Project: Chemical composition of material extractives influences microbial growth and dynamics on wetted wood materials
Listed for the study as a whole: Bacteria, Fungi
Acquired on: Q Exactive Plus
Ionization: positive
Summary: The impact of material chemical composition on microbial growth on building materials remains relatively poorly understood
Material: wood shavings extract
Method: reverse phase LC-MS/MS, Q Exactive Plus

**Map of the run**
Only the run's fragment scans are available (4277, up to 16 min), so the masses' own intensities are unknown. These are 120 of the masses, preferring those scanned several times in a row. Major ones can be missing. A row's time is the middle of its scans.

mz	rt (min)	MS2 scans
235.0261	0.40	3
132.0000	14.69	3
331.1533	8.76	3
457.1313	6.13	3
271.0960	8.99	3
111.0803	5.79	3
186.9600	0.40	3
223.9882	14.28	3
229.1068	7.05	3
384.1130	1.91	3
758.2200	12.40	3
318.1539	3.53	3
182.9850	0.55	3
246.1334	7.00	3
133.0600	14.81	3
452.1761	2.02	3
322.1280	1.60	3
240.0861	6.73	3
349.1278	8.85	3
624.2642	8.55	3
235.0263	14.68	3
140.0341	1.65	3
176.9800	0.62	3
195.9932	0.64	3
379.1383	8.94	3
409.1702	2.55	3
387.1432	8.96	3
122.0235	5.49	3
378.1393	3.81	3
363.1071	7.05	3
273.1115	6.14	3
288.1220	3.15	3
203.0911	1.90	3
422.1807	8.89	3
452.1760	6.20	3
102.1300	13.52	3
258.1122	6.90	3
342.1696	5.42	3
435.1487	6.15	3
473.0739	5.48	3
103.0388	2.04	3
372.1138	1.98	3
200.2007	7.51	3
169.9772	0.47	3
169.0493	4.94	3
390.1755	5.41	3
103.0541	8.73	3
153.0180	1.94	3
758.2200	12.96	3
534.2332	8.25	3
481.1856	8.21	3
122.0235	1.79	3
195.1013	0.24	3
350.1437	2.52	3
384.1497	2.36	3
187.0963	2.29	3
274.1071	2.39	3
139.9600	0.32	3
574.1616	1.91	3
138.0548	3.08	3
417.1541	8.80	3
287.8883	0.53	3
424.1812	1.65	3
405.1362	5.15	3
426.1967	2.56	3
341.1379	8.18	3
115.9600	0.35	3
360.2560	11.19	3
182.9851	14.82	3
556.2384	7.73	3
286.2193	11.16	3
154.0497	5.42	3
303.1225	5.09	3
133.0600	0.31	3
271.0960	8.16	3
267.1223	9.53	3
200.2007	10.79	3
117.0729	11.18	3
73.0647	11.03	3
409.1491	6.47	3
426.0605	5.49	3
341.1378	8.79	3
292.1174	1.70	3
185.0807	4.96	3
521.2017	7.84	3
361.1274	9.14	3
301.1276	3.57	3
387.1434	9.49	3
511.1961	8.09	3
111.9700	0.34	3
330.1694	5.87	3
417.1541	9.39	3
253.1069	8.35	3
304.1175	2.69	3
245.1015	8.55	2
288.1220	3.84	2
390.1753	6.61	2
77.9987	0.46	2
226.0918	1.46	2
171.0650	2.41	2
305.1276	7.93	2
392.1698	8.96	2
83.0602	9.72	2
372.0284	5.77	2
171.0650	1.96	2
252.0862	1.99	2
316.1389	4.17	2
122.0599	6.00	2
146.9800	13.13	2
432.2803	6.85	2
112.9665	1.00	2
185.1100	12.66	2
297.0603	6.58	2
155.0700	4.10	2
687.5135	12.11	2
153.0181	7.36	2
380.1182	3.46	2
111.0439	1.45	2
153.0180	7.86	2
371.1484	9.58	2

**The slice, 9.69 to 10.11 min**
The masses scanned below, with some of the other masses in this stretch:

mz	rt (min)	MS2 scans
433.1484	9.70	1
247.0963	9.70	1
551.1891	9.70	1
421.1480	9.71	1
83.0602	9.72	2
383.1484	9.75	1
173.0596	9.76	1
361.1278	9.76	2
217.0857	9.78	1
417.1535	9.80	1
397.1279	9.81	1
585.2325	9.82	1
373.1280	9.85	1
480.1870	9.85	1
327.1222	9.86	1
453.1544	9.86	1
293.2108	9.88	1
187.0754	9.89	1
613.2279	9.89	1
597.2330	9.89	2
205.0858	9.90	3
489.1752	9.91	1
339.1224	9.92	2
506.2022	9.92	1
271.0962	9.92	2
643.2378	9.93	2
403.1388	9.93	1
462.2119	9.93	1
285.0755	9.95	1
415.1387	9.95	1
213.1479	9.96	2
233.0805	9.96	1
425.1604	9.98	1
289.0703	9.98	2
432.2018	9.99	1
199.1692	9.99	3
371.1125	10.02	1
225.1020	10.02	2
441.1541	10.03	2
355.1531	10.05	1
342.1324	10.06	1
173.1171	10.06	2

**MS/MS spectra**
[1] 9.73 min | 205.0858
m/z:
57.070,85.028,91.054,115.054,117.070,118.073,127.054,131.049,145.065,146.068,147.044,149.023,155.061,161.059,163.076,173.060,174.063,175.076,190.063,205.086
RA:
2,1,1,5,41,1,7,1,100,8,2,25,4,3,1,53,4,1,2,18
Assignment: The ion is C12H13O3+.
Peaks:
- 205.086 C12H13O3+ (precursor)
- 173.060 C11H9O2+ (CH4O lost)
- 149.023 C8H5O3+ (C4H8 lost)
- 145.065 C10H9O+ (C2H4O2 lost)
- 127.054 C10H7+ (C2H6O3 lost)
- 117.070 C9H9+ (C3H4O3 lost)
- 115.054 C9H7+ (C3H6O3 lost)

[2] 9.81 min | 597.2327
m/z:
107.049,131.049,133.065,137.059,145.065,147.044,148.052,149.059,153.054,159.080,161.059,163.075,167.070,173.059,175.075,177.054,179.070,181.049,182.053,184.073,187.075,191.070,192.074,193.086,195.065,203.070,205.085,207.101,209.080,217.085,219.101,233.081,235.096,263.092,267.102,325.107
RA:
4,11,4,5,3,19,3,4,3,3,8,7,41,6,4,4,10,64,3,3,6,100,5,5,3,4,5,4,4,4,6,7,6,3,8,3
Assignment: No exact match. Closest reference: HDPP-syringaresinol, COc1cc(C(=O)C(CO)Oc2c(OC)cc(C3OCC4C(c5cc(OC)c(O)c(OC)c5)OCC34)cc2OC)cc(OC)c1O ([M+H]+ 643.2385), shifted by -46.0055 (-CH2O2). So [M+H]+ of C32H36O11. Treat the relationship as a lead only.
Peaks:
- 325.107 C19H17O5+
- 267.102 C17H15O3+
- 263.092 C14H15O5+
- 235.096 C13H15O4+
- 233.081 C13H13O4+
- 219.101 C13H15O3+
- 217.085 C13H13O3+
- 209.080 C11H13O4+
- 205.085 C12H13O3+
- 203.070 C12H11O3+
- 195.065 C10H11O4+
- 193.086 C11H13O3+
- 191.070 C11H11O3+
- 187.075 C12H11O2+
- 181.049 C9H9O4+
- 179.070 C10H11O3+
- 175.075 C11H11O2+
- 173.059 C11H9O2+
- 167.070 C9H11O3+
- 163.075 C10H11O2+
- 161.059 C10H9O2+
- 159.080 C11H11O+
- 153.054 C8H9O3+
- 149.059 C9H9O2+
- 145.065 C10H9O+
- 137.059 C8H9O2+
- 133.065 C9H9O+
- 131.049 C9H7O+
- 107.049 C7H7O+

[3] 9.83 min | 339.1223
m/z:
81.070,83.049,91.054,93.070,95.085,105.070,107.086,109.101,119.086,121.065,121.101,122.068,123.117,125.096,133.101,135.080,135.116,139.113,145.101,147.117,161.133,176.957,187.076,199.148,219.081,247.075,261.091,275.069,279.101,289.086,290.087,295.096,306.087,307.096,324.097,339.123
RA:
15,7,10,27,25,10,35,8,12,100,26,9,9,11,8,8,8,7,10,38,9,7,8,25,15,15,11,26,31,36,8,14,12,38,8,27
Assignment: The ion is C20H19O5+.
Peaks:
- 339.123 C20H19O5+ (precursor)
- 307.096 C19H15O4+ (CH4O lost)
- 306.087 C19H14O4+•
- 295.096 C18H15O4+ (C2H4O lost)
- 289.086 C19H13O3+
- 279.101 C18H15O3+ (C2H4O2 lost)
- 275.069 C18H11O3+
- 261.091 C18H13O2+ (C2H6O3 lost)
- 247.075 C17H11O2+ (C3H8O3 lost)
- 219.081 C16H11O+ (C4H8O4 lost)
- 187.076 C12H11O2+ (C8H8O3 lost)
- 145.101 C11H13+ (C9H6O5 lost)
- 135.080 C9H11O+
- 133.101 C10H13+
- 125.096 C8H13O+
- 121.101 C9H13+
- 121.065 C8H9O+
- 119.086 C9H11+
- 109.101 C8H13+
- 107.086 C8H11+
- 105.070 C8H9+
- 95.085 C7H11+
- 93.070 C7H9+
- 91.054 C7H7+
- 83.049 C5H7O+
- 81.070 C6H9+

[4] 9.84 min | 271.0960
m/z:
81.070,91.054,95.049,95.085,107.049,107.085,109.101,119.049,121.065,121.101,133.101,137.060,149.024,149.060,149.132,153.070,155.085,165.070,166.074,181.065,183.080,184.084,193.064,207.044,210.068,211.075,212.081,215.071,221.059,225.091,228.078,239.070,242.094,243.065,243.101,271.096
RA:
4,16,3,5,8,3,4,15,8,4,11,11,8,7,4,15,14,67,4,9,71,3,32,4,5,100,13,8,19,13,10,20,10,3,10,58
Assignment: The ion is C16H15O4+. Class: Stilbenes.
Peaks:
- 271.096 C16H15O4+ (precursor)
- 243.101 C15H15O3+ (CO lost)
- 242.094 C15H14O3+•
- 239.070 C15H11O3+ (CH4O lost)
- 228.078 C14H12O3+•
- 225.091 C15H13O2+ (CH2O2 lost)
- 221.059 C15H9O2+
- 215.071 C13H11O3+ (C3H4O lost)
- 211.075 C14H11O2+ (C2H4O2 lost)
- 193.064 C14H9O+ (C2H6O3 lost)
- 183.080 C13H11O+ (C3H4O3 lost)
- 181.065 C13H9O+ (C3H6O3 lost)
- 165.070 C13H9+ (C3H6O4 lost)
- 155.085 C12H11+ (C4H4O4 lost)
- 153.070 C12H9+ (C4H6O4 lost)
- 149.060 C9H9O2+ (C7H6O2 lost)
- 149.024 C8H5O3+ (C8H10O lost)
- 137.060 C8H9O2+ (C8H6O2 lost)
- 121.065 C8H9O+ (C8H6O3 lost)
- 119.049 C8H7O+ (C8H8O3 lost)
- 107.049 C7H7O+ (C9H8O3 lost)
- 91.054 C7H7+ (C9H8O4 lost)

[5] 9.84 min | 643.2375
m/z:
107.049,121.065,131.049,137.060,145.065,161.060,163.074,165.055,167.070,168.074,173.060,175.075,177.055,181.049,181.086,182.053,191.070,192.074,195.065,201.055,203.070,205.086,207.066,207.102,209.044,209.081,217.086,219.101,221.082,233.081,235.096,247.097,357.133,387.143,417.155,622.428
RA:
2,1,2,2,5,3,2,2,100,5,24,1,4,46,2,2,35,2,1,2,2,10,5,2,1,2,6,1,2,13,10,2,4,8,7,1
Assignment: Formula C33H38O13, ion [M+H]+. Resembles HDPP-syringaresinol (COc1cc(C2OCC3C(c4cc(OC)c(OC(CO)C(=O)c5cc(OC)c(O)c(OC)c5)c(OC)c4)OCC23)cc(OC)c1O) but not peak for peak; possibly an isomer.
Peaks:
- 417.155 C22H25O8+
- 357.133 C20H21O6+
- 235.096 C13H15O4+
- 233.081 C13H13O4+
- 219.101 C13H15O3+
- 217.086 C13H13O3+
- 209.081 C11H13O4+
- 207.066 C11H11O4+
- 205.086 C12H13O3+
- 203.070 C12H11O3+
- 195.065 C10H11O4+
- 191.070 C11H11O3+
- 181.049 C9H9O4+
- 175.075 C11H11O2+
- 173.060 C11H9O2+
- 167.070 C9H11O3+
- 165.055 C9H9O3+
- 163.074 C10H11O2+
- 161.060 C10H9O2+
- 145.065 C10H9O+
- 137.060 C8H9O2+
- 131.049 C9H7O+
- 107.049 C7H7O+

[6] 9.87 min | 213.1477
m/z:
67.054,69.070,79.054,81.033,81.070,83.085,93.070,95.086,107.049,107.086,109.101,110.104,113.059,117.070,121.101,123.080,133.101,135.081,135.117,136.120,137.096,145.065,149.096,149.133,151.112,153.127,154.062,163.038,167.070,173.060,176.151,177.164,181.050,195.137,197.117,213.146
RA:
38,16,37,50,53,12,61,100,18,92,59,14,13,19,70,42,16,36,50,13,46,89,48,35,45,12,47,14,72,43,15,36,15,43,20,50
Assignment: The ion is C12H21O3+.
Peaks:
- 213.146 C12H21O3+ (precursor)
- 197.117 C11H17O3+ (CH4 lost)
- 195.137 C12H19O2+ (H2O lost)
- 153.127 C10H17O+ (C2H4O2 lost)
- 151.112 C10H15O+ (C2H6O2 lost)
- 149.133 C11H17+ (CH2O2 + H2O lost)
- 149.096 C10H13O+
- 137.096 C9H13O+ (C3H8O2 lost)
- 135.117 C10H15+ (C2H6O3 lost)
- 135.081 C9H11O+
- 133.101 C10H13+
- 123.080 C8H11O+ (C4H10O2 lost)
- 121.101 C9H13+ (C3H8O3 lost)
- 117.070 C9H9+
- 113.059 C6H9O2+ (C6H12O lost)
- 109.101 C8H13+ (C4H8O3 lost)
- 107.086 C8H11+ (C4H10O3 lost)
- 107.049 C7H7O+
- 95.086 C7H11+ (C5H10O3 lost)
- 93.070 C7H9+ (C5H12O3 lost)
- 83.085 C6H11+ (C6H10O3 lost)
- 81.070 C6H9+ (C6H12O3 lost)
- 81.033 C5H5O+ (C7H16O2 lost)
- 79.054 C6H7+ (C6H14O3 lost)
- 69.070 C5H9+ (C7H12O3 lost)
- 67.054 C5H7+ (C7H14O3 lost)

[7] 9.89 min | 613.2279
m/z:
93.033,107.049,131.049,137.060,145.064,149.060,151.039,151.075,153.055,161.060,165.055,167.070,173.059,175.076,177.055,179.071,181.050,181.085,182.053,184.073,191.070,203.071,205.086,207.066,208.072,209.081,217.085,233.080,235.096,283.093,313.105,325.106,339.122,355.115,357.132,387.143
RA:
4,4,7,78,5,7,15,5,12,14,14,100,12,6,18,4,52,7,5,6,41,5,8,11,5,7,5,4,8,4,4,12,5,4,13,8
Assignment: Ion C32H37O12+, likely [M+H]+ of C32H36O12; structure open. Class: Furanoid lignans.
Peaks:
- 387.143 C21H23O7+
- 357.132 C20H21O6+
- 339.122 C20H19O5+
- 325.106 C19H17O5+
- 235.096 C13H15O4+
- 217.085 C13H13O3+
- 209.081 C11H13O4+
- 207.066 C11H11O4+
- 205.086 C12H13O3+
- 203.071 C12H11O3+
- 191.070 C11H11O3+
- 181.085 C10H13O3+
- 181.050 C9H9O4+
- 177.055 C10H9O3+
- 175.076 C11H11O2+
- 173.059 C11H9O2+
- 167.070 C9H11O3+
- 165.055 C9H9O3+
- 161.060 C10H9O2+
- 153.055 C8H9O3+
- 151.075 C9H11O2+
- 151.039 C8H7O3+
- 149.060 C9H9O2+
- 145.064 C10H9O+
- 137.060 C8H9O2+
- 131.049 C9H7O+

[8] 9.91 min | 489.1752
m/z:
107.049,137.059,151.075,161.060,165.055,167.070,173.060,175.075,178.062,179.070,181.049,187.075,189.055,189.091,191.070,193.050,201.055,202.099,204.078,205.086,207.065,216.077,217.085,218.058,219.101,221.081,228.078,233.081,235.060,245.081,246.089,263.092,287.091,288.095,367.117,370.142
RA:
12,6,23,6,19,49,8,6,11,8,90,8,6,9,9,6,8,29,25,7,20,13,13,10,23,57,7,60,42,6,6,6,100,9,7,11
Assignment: The ion is C25H29O10+.
Peaks:
- 370.142 C21H22O6+•
- 367.117 C21H19O6+ (C4H10O4 lost)
- 287.091 C16H15O5+
- 245.081 C14H13O4+
- 235.060 C12H11O5+
- 233.081 C13H13O4+
- 221.081 C12H13O4+
- 219.101 C13H15O3+
- 217.085 C13H13O3+
- 216.077 C13H12O3+•
- 207.065 C11H11O4+
- 205.086 C12H13O3+
- 204.078 C12H12O3+•
- 202.099 C13H14O2+•
- 201.055 C12H9O3+
- 193.050 C10H9O4+
- 191.070 C11H11O3+
- 189.091 C12H13O2+
- 189.055 C11H9O3+
- 187.075 C12H11O2+
- 181.049 C9H9O4+
- 179.070 C10H11O3+
- 178.062 C10H10O3+•
- 175.075 C11H11O2+
- 173.060 C11H9O2+
- 167.070 C9H11O3+
- 165.055 C9H9O3+
- 161.060 C10H9O2+
- 151.075 C9H11O2+
- 137.059 C8H9O2+
- 107.049 C7H7O+

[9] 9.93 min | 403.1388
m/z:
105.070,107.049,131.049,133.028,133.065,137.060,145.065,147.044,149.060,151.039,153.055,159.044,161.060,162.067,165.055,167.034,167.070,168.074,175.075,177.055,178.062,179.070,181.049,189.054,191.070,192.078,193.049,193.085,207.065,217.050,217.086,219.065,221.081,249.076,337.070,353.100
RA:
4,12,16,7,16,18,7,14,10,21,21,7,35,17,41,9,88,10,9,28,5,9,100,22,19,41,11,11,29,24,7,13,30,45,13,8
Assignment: Tentative composition C21H23O8+. Another ion of the same compound would help confirm this.
Peaks:
- 353.100 C20H17O6+
- 337.070 C19H13O6+
- 249.076 C13H13O5+ (C8H10O3 lost)
- 221.081 C12H13O4+ (C9H10O4 lost)
- 219.065 C12H11O4+ (C9H12O4 lost)
- 217.086 C13H13O3+ (C8H10O5 lost)
- 217.050 C12H9O4+ (C9H14O4 lost)
- 207.065 C11H11O4+ (C10H12O4 lost)
- 193.085 C11H13O3+
- 193.049 C10H9O4+
- 192.078 C11H12O3+•
- 191.070 C11H11O3+
- 189.054 C11H9O3+
- 181.049 C9H9O4+
- 179.070 C10H11O3+
- 177.055 C10H9O3+
- 175.075 C11H11O2+
- 167.070 C9H11O3+
- 167.034 C8H7O4+
- 165.055 C9H9O3+
- 162.067 C10H10O2+•
- 161.060 C10H9O2+
- 159.044 C10H7O2+
- 153.055 C8H9O3+
- 151.039 C8H7O3+
- 149.060 C9H9O2+
- 147.044 C9H7O2+
- 145.065 C10H9O+
- 137.060 C8H9O2+
- 133.065 C9H9O+
- 133.028 C8H5O2+
- 131.049 C9H7O+
- 107.049 C7H7O+
- 105.070 C8H9+

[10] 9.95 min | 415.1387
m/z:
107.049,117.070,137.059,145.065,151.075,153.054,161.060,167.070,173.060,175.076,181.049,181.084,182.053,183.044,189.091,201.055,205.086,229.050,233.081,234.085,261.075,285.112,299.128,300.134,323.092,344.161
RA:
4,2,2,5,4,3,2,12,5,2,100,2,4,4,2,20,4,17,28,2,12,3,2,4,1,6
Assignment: Ion C22H23O8+, likely [M+H]+ of C22H22O8; structure open.
Peaks:
- 261.075 C14H13O5+ (C8H10O3 lost)
- 233.081 C13H13O4+ (C9H10O4 lost)
- 229.050 C13H9O4+ (C9H14O4 lost)
- 201.055 C12H9O3+
- 183.044 C12H7O2+
- 181.049 C9H9O4+
- 173.060 C11H9O2+
- 167.070 C9H11O3+
- 151.075 C9H11O2+
- 145.065 C10H9O+

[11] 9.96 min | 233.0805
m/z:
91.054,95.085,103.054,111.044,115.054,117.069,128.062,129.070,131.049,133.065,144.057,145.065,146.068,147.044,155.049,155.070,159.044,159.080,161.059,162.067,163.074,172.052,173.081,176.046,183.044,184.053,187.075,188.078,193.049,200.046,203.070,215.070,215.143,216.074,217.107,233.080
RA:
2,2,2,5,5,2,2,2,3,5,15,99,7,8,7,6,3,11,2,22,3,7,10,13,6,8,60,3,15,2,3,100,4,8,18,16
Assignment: The ion is C13H13O4+.
Peaks:
- 233.080 C13H13O4+ (precursor)
- 215.070 C13H11O3+ (H2O lost)
- 193.049 C10H9O4+ (C3H4 lost)
- 187.075 C12H11O2+ (CH2O2 lost)
- 183.044 C12H7O2+
- 176.046 C10H8O3+•
- 162.067 C10H10O2+•
- 159.080 C11H11O+ (C2H2O3 lost)
- 155.049 C11H7O+ (C2H6O3 lost)
- 147.044 C9H7O2+ (C4H6O2 lost)
- 145.065 C10H9O+ (C3H4O3 lost)
- 144.057 C10H8O+•
- 133.065 C9H9O+ (C4H4O3 lost)
- 115.054 C9H7+ (C4H6O4 lost)
- 111.044 C6H7O2+ (C7H6O2 lost)

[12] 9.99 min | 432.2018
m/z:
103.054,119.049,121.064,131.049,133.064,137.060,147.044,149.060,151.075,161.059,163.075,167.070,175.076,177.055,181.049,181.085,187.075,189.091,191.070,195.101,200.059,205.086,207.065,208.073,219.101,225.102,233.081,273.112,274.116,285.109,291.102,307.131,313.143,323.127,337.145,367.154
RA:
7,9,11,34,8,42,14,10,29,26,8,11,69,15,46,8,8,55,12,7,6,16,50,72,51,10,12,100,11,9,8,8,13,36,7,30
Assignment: Tentative composition C23H30NO7+.
Peaks:
- 367.154 C22H23O5+
- 323.127 C20H19O4+
- 313.143 C19H21O4+ (C4H9NO3 lost)
- 273.112 C16H17O4+ (C7H13NO3 lost)
- 233.081 C13H13O4+ (C10H17NO3 lost)
- 219.101 C13H15O3+
- 208.073 C11H12O4+•
- 207.065 C11H11O4+
- 205.086 C12H13O3+
- 195.101 C11H15O3+
- 191.070 C11H11O3+
- 189.091 C12H13O2+
- 187.075 C12H11O2+
- 181.085 C10H13O3+
- 181.049 C9H9O4+
- 177.055 C10H9O3+
- 175.076 C11H11O2+
- 167.070 C9H11O3+
- 163.075 C10H11O2+
- 161.059 C10H9O2+
- 151.075 C9H11O2+
- 149.060 C9H9O2+
- 147.044 C9H7O2+
- 137.060 C8H9O2+
- 133.064 C9H9O+
- 131.049 C9H7O+
- 121.064 C8H9O+
- 119.049 C8H7O+
- 103.054 C8H7+

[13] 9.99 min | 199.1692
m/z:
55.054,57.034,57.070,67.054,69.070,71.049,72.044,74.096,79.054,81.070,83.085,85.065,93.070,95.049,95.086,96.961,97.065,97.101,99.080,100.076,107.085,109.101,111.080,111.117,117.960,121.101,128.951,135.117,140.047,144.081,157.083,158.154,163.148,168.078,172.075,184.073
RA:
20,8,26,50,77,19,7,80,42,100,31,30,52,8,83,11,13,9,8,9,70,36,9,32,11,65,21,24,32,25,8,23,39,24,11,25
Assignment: The ion is C12H23O2+.
Peaks:
- 163.148 C12H19+ (2 H2O lost)
- 135.117 C10H15+
- 121.101 C9H13+
- 111.117 C8H15+ (C4H8O2 lost)
- 111.080 C7H11O+ (C5H12O lost)
- 109.101 C8H13+ (C4H10O2 lost)
- 107.085 C8H11+
- 99.080 C6H11O+ (C6H12O lost)
- 97.101 C7H13+ (C5H10O2 lost)
- 97.065 C6H9O+ (C6H14O lost)
- 95.086 C7H11+ (C5H12O2 lost)
- 95.049 C6H7O+
- 93.070 C7H9+
- 85.065 C5H9O+ (C7H14O lost)
- 83.085 C6H11+ (C6H12O2 lost)
- 81.070 C6H9+ (C6H14O2 lost)
- 79.054 C6H7+
- 71.049 C4H7O+ (C8H16O lost)
- 69.070 C5H9+ (C7H14O2 lost)
- 67.054 C5H7+ (C7H16O2 lost)
- 57.070 C4H9+ (C8H14O2 lost)
- 57.034 C3H5O+ (C9H18O lost)
- 55.054 C4H7+ (C8H16O2 lost)

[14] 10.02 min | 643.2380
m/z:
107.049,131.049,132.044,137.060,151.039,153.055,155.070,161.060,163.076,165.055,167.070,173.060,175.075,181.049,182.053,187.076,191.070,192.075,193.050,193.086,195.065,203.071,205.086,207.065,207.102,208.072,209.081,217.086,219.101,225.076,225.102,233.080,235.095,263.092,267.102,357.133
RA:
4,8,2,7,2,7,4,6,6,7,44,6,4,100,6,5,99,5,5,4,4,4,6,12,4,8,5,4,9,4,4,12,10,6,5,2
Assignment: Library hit: HDPP-syringaresinol; C33H38O13; [M+H]+; COc1cc(C(=O)C(CO)Oc2c(OC)cc(C3OCC4C(c5cc(OC)c(O)c(OC)c5)OCC34)cc2OC)cc(OC)c1O.
Peaks:
- 357.133 C20H21O6+
- 263.092 C14H15O5+
- 235.095 C13H15O4+
- 233.080 C13H13O4+
- 225.076 C11H13O5+ (piece *C(CO)C(=O)c1cc(OC)c(O)c(OC)c1)
- 219.101 C13H15O3+
- 217.086 C13H13O3+
- 209.081 C11H13O4+
- 207.065 C11H11O4+
- 205.086 C12H13O3+
- 203.071 C12H11O3+
- 195.065 C10H11O4+
- 193.086 C11H13O3+
- 191.070 C11H11O3+
- 187.076 C12H11O2+
- 181.049 C9H9O4+ (piece *C(=O)c1cc(OC)c(O)c(OC)c1)
- 175.075 C11H11O2+
- 173.060 C11H9O2+
- 167.070 C9H11O3+
- 165.055 C9H9O3+
- 163.076 C10H11O2+
- 161.060 C10H9O2+
- 155.070 C8H11O3+ (piece *c1cc(OC)c(O)c(OC)c1)
- 153.055 C8H9O3+ (piece *c1cc(OC)c(O)c(OC)c1)
- 151.039 C8H7O3+
- 137.060 C8H9O2+
- 131.049 C9H7O+
- 107.049 C7H7O+

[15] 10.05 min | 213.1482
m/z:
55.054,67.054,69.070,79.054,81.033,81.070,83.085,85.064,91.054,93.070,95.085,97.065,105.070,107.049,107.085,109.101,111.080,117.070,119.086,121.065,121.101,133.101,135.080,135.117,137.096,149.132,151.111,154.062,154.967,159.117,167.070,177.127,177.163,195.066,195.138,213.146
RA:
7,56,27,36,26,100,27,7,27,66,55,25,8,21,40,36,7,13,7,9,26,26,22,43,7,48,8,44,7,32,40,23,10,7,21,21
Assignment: The ion is C12H21O3+.
Peaks:
- 213.146 C12H21O3+ (precursor)
- 195.138 C12H19O2+ (H2O lost)
- 177.127 C12H17O+ (2 H2O lost)
- 159.117 C12H15+ (3 H2O lost)
- 151.111 C10H15O+ (C2H6O2 lost)
- 149.132 C11H17+ (CH2O2 + H2O lost)
- 137.096 C9H13O+ (C3H8O2 lost)
- 135.117 C10H15+ (C2H6O3 lost)
- 135.080 C9H11O+
- 133.101 C10H13+
- 121.101 C9H13+ (C3H8O3 lost)
- 119.086 C9H11+
- 117.070 C9H9+
- 111.080 C7H11O+ (C5H10O2 lost)
- 109.101 C8H13+ (C4H8O3 lost)
- 107.085 C8H11+ (C4H10O3 lost)
- 107.049 C7H7O+
- 105.070 C8H9+
- 97.065 C6H9O+ (C6H12O2 lost)
- 95.085 C7H11+ (C5H10O3 lost)
- 93.070 C7H9+ (C5H12O3 lost)
- 91.054 C7H7+
- 85.064 C5H9O+ (C7H12O2 lost)
- 83.085 C6H11+ (C6H10O3 lost)
- 81.070 C6H9+ (C6H12O3 lost)
- 81.033 C5H5O+ (C7H16O2 lost)
- 79.054 C6H7+ (C6H14O3 lost)
- 69.070 C5H9+ (C7H12O3 lost)
- 67.054 C5H7+ (C7H14O3 lost)
- 55.054 C4H7+ (C8H14O3 lost)

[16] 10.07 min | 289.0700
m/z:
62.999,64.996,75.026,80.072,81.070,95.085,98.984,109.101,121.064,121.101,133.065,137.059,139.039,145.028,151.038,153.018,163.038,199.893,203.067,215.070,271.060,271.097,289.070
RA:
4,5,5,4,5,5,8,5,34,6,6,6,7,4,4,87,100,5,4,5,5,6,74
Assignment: [M+H]+ of C15H12O6. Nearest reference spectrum Eriodictyol, O=C1CC(c2ccc(O)c(O)c2)Oc2cc(O)cc(O)c21; the fit is partial, so an isomer is as likely. The isomer O=C1c2cc(O)cc(O)c2OCC1c1ccc(O)c(O)c1 fits about as well. Belongs to Phenylpropanoids and polyketides > Flavonoids.
Peaks:
- 289.070 C15H13O6+ (precursor)
- 271.060 C15H11O5+ (H2O lost)
- 163.038 C9H7O3+ (C6H6O3 lost)
- 153.018 C7H5O4+ (C8H8O2 lost)
- 151.038 C8H7O3+ (C7H6O3 lost)
- 145.028 C9H5O2+ (C6H8O4 lost)
- 139.039 C7H7O3+ (C8H6O3 lost)

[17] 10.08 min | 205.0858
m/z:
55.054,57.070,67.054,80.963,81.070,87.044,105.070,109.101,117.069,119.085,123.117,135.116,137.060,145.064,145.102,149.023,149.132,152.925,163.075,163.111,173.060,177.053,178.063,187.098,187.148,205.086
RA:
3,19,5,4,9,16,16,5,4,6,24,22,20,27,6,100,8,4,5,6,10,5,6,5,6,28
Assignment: The ion is C12H13O3+.
Peaks:
- 205.086 C12H13O3+ (precursor)
- 173.060 C11H9O2+ (CH4O lost)
- 163.075 C10H11O2+ (C2H2O lost)
- 149.023 C8H5O3+ (C4H8 lost)
- 145.064 C10H9O+ (C2H4O2 lost)
- 137.060 C8H9O2+ (C4H4O lost)
- 119.085 C9H11+ (C3H2O3 lost)
- 117.069 C9H9+ (C3H4O3 lost)
- 105.070 C8H9+ (C4H4O3 lost)
- 87.044 C4H7O2+ (C8H6O lost)
- 81.070 C6H9+ (C6H4O3 lost)
- 67.054 C5H7+ (C7H6O3 lost)
- 57.070 C4H9+ (C8H4O3 lost)

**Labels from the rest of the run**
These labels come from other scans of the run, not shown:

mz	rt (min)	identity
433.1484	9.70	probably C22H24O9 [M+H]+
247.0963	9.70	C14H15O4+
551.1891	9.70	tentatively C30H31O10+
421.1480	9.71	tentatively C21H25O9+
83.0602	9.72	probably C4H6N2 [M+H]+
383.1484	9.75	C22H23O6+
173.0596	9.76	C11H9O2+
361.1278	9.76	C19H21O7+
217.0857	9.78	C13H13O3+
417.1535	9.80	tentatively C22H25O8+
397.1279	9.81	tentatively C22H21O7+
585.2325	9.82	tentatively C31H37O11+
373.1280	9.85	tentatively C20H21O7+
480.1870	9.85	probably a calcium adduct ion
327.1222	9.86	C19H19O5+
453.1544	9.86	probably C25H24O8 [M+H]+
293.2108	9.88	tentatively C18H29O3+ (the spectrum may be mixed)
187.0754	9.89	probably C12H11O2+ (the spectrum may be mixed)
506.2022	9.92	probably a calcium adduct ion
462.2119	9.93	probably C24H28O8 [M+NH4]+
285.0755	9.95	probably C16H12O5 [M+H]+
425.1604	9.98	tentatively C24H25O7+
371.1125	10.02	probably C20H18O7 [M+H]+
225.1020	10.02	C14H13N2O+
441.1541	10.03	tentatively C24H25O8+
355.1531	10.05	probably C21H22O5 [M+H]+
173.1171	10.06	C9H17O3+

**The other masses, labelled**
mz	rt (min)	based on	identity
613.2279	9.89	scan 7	probably C32H36O12 [M+H]+
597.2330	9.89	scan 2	probably C32H36O11 [M+H]+
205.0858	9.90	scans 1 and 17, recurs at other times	C12H13O3+ (perhaps background, or a peak's tail)
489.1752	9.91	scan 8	C25H29O10+
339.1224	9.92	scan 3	C20H19O5+
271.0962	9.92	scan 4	C16H15O4+
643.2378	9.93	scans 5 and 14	putatively HDPP-syringaresinol, C33H38O13 [M+H]+
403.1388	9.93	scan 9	tentatively C21H23O8+
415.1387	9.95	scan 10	probably C22H22O8 [M+H]+
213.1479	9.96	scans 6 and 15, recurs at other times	C12H21O3+ (perhaps background, or a peak's tail)
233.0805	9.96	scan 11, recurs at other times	C13H13O4+ (perhaps background, or a peak's tail)
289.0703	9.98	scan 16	tentatively Eriodictyol or an isomer, C15H12O6 [M+H]+
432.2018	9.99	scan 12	tentatively C23H30NO7+
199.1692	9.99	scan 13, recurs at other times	C12H23O2+ (perhaps background, or a peak's tail)
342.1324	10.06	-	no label